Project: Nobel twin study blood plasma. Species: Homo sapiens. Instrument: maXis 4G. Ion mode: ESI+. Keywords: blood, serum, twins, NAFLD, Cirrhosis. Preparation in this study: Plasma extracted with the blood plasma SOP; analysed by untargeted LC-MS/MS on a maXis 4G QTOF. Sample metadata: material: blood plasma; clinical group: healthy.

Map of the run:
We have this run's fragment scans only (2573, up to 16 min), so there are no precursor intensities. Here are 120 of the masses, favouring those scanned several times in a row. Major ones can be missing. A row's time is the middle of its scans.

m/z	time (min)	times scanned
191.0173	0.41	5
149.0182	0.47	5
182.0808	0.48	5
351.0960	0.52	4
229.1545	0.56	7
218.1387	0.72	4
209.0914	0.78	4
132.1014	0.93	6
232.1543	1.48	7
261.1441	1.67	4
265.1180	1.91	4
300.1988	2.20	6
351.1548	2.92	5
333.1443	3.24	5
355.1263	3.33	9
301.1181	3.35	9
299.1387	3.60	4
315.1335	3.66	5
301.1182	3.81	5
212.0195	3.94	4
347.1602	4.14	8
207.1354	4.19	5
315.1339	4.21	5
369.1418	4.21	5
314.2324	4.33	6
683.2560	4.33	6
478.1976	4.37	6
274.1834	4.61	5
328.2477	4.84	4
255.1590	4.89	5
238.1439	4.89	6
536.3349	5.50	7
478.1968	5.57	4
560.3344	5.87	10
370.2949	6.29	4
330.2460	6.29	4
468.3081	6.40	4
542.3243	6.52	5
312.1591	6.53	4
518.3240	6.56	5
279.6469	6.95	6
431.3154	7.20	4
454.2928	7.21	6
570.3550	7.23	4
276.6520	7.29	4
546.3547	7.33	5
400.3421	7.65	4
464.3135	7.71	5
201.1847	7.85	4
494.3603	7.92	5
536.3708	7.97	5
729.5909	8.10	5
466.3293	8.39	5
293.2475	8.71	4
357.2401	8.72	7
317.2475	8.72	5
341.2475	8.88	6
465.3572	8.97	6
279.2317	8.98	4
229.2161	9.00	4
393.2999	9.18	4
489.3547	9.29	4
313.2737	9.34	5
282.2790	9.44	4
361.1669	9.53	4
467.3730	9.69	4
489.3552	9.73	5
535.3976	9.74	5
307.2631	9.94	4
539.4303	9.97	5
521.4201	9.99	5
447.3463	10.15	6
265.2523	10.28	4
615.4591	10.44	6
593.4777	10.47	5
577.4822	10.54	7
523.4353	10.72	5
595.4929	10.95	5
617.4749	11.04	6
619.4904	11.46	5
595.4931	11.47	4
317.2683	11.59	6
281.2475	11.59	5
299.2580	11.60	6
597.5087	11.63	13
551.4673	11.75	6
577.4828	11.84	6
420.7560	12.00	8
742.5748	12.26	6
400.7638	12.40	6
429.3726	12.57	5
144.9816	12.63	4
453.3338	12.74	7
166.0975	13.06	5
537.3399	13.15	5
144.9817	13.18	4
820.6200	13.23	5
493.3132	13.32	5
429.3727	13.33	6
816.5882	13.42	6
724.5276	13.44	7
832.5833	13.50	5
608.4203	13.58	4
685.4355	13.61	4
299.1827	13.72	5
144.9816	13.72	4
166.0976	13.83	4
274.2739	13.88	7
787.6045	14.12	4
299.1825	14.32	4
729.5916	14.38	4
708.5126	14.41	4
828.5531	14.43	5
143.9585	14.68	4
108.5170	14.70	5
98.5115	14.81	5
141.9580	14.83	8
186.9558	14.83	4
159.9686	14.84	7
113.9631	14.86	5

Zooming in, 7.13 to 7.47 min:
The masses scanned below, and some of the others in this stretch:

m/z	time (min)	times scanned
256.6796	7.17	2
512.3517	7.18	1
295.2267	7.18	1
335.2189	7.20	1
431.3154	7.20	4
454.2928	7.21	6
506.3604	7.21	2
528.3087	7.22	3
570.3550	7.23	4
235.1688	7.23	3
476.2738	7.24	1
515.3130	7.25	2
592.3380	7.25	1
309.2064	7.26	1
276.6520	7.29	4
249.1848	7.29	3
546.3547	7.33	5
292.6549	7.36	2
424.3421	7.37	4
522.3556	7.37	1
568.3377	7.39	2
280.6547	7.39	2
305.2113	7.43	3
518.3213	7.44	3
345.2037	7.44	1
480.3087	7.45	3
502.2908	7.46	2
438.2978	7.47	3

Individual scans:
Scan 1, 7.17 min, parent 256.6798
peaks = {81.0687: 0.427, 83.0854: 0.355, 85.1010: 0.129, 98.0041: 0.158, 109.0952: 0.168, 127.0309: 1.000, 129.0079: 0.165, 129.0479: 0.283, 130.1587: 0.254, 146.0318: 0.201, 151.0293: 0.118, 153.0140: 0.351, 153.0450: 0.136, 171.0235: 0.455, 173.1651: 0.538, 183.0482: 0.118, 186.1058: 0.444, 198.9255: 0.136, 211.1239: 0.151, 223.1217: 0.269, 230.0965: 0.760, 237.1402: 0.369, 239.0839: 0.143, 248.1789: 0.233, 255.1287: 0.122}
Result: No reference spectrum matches. No formula scored well.

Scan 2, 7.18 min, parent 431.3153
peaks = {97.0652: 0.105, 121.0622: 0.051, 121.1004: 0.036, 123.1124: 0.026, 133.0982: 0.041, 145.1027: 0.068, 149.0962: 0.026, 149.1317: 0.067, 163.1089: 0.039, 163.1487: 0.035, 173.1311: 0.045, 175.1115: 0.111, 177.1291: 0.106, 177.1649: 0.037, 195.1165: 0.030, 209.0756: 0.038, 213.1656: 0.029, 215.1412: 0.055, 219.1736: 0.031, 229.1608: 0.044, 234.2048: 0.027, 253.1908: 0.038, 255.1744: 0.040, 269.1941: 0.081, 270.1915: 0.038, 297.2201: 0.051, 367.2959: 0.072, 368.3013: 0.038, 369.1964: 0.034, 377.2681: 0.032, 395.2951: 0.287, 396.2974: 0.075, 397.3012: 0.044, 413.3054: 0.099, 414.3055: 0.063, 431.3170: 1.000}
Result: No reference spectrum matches. No formula scored well. By mass alone: 173.1311 C13H17+, 149.1317 C11H17+, 121.1004 C9H13+.

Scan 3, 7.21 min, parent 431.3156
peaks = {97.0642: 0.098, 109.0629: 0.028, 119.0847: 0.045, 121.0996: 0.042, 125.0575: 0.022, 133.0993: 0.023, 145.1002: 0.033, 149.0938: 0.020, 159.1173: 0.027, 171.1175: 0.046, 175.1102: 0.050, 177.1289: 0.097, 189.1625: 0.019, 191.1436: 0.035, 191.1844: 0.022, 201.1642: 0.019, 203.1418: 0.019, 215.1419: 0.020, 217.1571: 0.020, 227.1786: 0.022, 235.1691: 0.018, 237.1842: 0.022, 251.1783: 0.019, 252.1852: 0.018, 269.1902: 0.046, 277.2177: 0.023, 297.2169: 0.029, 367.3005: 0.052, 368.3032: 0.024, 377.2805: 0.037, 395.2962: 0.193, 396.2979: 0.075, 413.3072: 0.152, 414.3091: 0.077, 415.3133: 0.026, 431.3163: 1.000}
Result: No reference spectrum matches. No formula scored well. By mass alone: 145.1002 C11H13+, 119.0847 C9H11+, 97.0642 C6H9O+.

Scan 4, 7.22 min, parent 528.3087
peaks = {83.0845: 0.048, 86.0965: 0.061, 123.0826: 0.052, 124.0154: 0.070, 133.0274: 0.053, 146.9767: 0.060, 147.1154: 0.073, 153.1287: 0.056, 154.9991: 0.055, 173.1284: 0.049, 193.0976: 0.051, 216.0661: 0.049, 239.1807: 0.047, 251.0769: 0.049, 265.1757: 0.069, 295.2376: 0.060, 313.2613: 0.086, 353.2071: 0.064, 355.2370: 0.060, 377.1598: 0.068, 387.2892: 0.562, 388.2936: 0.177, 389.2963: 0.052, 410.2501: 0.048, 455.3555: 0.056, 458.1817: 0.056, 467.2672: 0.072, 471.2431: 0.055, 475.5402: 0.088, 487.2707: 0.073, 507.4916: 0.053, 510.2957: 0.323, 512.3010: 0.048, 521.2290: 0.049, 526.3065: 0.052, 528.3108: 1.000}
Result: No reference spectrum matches. No formula scored well. Precursor loses H2O to 510.2957, C2H8NO4P to 387.2892. By mass alone: 86.0965 C5H12N+, 83.0845 C6H11+.

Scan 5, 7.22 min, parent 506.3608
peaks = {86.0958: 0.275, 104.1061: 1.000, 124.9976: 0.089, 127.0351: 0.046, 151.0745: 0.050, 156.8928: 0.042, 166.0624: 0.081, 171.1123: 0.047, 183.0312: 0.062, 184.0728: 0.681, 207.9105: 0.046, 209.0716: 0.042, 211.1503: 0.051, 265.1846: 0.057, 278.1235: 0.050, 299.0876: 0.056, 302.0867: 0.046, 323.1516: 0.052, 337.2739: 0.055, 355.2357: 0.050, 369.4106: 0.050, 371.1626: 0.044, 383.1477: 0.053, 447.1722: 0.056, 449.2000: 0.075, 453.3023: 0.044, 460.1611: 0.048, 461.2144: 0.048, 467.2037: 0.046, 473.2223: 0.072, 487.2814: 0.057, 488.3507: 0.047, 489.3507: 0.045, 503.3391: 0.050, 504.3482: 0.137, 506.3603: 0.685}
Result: The ion is C26H53NO6P+. Confidence 1.00. Likely class: Glycerophospholipids.
Peaks: m/z 506.3603 C26H53NO6P+ (precursor) | m/z 184.0728 C5H15NO4P+ | m/z 166.0624 C5H13NO3P+ | m/z 151.0745 C9H11O2+ | m/z 104.1061 C5H14NO+ | m/z 86.0958 C5H12N+

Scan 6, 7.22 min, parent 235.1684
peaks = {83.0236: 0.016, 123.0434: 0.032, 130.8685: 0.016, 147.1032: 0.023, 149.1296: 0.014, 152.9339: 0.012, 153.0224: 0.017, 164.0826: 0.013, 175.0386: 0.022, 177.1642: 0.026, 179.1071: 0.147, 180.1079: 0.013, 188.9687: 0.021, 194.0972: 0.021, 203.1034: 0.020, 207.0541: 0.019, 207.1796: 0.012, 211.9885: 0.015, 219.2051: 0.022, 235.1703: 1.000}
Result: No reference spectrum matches. No formula scored well. By mass alone: 123.0434 C7H7O2+.

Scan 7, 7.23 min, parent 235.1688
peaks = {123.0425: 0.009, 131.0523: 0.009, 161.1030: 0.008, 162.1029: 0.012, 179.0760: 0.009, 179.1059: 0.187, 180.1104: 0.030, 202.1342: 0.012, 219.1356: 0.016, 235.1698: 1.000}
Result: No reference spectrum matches. Candidate ion formulas, none certain: C15H23O2+ 0.27. Precursor loses C4H8 to 179.1059.

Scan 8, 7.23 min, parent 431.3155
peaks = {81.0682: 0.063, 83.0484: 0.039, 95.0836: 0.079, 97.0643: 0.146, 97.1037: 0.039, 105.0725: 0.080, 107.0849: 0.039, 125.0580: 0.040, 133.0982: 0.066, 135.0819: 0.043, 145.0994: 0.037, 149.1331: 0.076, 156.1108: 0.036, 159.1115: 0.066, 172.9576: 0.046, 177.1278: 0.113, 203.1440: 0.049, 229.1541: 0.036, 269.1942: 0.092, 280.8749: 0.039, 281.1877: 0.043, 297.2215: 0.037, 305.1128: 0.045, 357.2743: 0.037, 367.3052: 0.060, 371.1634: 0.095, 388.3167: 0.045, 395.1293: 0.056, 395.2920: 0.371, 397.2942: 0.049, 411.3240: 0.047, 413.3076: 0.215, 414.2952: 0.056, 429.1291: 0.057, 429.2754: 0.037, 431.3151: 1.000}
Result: The ion is C27H43O4+.

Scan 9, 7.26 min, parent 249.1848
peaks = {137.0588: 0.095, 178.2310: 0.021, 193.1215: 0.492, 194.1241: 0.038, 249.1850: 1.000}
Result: C16H25O2+; most likely C16H24O2 as [M+H]+. No structure assigned. This scan alone may not settle the call. Confidence 0.92.
Peaks: m/z 249.1850 C16H25O2+ (precursor) | m/z 193.1215 C12H17O2+ loss of C4H8 | m/z 137.0588 C8H9O2+
Possible structures for C16H24O2 [M+H]+ (probability): 3',5'-Bis(tert-butyl)-4'-hydroxyacetophenone, CC(=O)c1cc(C(C)(C)C)c(O)c(C(C)(C)C)c1 (39%) | 1-(3,5-dibutyl-4-hydroxyphenyl)ethanone, CCCCc1cc(C(C)=O)cc(CCCC)c1O (3%) | other (58%)

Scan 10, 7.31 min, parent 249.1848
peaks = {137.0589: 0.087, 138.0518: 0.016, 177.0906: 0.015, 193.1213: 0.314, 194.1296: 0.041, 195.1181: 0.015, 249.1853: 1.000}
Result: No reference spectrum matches. Candidate ion formulas, none certain: C16H25O2+ 0.80. Assuming C16H25O2+: peaks explained: 193.1213 C12H17O2+, 177.0906 C11H13O2+, 137.0589 C8H9O2+. Precursor loses C4H8 to 193.1213.

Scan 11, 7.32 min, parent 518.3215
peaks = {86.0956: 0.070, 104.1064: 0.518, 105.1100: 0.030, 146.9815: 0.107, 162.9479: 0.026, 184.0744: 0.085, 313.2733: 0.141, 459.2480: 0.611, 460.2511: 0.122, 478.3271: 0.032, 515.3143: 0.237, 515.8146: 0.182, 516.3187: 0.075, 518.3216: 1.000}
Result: A weak lead: LPC 16:0, C24H50NO7P, [M+Na]+.

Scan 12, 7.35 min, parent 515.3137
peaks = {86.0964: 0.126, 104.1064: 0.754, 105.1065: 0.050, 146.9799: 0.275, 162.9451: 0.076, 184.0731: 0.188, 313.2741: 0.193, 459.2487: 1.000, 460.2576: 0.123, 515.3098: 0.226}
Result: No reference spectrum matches. No formula scored well. Precursor loses C4H8 to 459.2487. By mass alone: 104.1064 C5H14NO+, 86.0964 C5H12N+.

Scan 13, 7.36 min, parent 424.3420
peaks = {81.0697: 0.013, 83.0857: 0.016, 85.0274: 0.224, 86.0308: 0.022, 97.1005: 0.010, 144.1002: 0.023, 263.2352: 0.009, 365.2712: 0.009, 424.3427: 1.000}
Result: [M+H]+ of CAR 18:2, C25H45NO4; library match, given at the level the spectrum supports.
Peaks: m/z 424.3427 C25H46NO4+ (precursor) | m/z 263.2352 C18H31O+ | m/z 144.1002 C7H14NO2+ | m/z 97.1005 C7H13+ | m/z 85.0274 C4H5O2+ | m/z 83.0857 C6H11+ | m/z 81.0697 C6H9+

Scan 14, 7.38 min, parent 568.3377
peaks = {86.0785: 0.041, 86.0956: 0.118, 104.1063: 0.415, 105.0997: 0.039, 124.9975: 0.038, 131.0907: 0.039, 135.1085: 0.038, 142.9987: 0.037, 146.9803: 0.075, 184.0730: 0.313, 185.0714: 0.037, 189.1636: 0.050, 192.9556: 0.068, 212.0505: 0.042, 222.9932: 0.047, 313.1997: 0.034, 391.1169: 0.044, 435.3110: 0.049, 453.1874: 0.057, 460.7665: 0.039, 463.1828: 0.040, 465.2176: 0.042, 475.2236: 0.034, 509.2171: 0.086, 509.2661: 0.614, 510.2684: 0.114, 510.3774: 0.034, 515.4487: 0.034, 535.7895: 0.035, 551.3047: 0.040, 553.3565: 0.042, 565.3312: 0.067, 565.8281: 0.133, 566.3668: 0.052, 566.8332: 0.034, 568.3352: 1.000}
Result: Tentative composition C30H51NO7P+. This scan alone may not settle the call.

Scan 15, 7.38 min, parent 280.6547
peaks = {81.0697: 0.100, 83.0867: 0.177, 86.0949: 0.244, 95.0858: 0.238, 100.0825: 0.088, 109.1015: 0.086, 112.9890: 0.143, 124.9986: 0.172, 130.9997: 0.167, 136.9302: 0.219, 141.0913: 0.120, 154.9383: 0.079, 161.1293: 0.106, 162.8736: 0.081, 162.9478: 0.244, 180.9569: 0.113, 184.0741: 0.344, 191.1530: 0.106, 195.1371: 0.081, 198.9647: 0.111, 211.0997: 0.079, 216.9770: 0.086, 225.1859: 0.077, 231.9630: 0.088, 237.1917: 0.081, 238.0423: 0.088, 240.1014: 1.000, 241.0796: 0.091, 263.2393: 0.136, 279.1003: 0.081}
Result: Likely inorganic or metal-containing ion. This scan alone may not settle the call. Confidence 0.78.

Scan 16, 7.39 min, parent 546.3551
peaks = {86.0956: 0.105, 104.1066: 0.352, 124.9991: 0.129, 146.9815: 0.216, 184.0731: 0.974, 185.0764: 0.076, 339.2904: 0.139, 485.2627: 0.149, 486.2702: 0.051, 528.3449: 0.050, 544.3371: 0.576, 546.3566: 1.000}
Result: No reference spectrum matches. No formula scored well. By mass alone: 104.1066 C5H14NO+, 86.0956 C5H12N+.

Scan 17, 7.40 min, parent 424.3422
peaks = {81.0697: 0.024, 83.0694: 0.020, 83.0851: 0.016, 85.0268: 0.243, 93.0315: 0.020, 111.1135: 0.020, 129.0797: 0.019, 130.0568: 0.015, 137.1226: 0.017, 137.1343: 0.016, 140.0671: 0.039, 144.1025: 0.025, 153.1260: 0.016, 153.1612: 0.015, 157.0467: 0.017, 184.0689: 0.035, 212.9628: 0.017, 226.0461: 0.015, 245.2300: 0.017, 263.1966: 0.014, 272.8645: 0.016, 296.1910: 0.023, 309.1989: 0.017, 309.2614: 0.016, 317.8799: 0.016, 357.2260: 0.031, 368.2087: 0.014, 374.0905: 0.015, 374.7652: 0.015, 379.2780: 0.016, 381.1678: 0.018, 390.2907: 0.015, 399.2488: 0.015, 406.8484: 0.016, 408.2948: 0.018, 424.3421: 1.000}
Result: The ion is C25H46NO4+.

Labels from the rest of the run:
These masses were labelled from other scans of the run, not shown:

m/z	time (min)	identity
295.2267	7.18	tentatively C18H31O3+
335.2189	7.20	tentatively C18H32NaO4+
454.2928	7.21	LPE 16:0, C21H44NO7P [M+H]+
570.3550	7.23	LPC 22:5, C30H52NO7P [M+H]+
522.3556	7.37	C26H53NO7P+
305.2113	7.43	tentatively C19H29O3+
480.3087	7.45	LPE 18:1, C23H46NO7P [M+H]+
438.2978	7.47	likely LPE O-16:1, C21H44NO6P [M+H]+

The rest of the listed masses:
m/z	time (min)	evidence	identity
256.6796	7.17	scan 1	unknown
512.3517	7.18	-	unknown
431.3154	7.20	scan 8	probably C27H43O4+
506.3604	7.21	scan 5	C26H53NO6P+
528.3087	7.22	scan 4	unknown
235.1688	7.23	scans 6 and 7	unknown
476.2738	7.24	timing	probably [M+Na]+ of the molecule that gives 454.2928 (LPE 16:0)
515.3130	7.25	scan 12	unknown
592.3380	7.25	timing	probably [M+Na]+ of the molecule that gives 570.3550 (LPC 22:5)
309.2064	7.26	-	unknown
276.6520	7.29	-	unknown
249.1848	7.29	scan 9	probably C16H24O2 [M+H]+
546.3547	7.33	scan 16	unknown
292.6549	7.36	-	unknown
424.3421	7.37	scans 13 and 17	putatively CAR 18:2, C25H45NO4 [M+H]+
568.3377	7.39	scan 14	tentatively C30H51NO7P+
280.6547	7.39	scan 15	probably an inorganic or metal-containing ion
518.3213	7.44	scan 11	tentatively LPC 16:0, C24H50NO7P [M+Na]+
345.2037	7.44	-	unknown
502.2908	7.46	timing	probably [M+Na]+ of the molecule that gives 480.3087 (LPE 18:1)

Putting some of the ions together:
- At 7.21 min, 2 masses probably come from one molecule, LPE 16:0 (C21H44NO7P): 454.2928 [M+H]+ and 476.2738 [M+Na]+.
- At 7.23 min, 2 masses probably come from one molecule, LPC 22:5 (C30H52NO7P): 570.3550 [M+H]+ and 592.3380 [M+Na]+.
- At 7.45 min, 2 masses probably come from one molecule, LPE 18:1 (C23H46NO7P): 480.3087 [M+H]+ and 502.2908 [M+Na]+.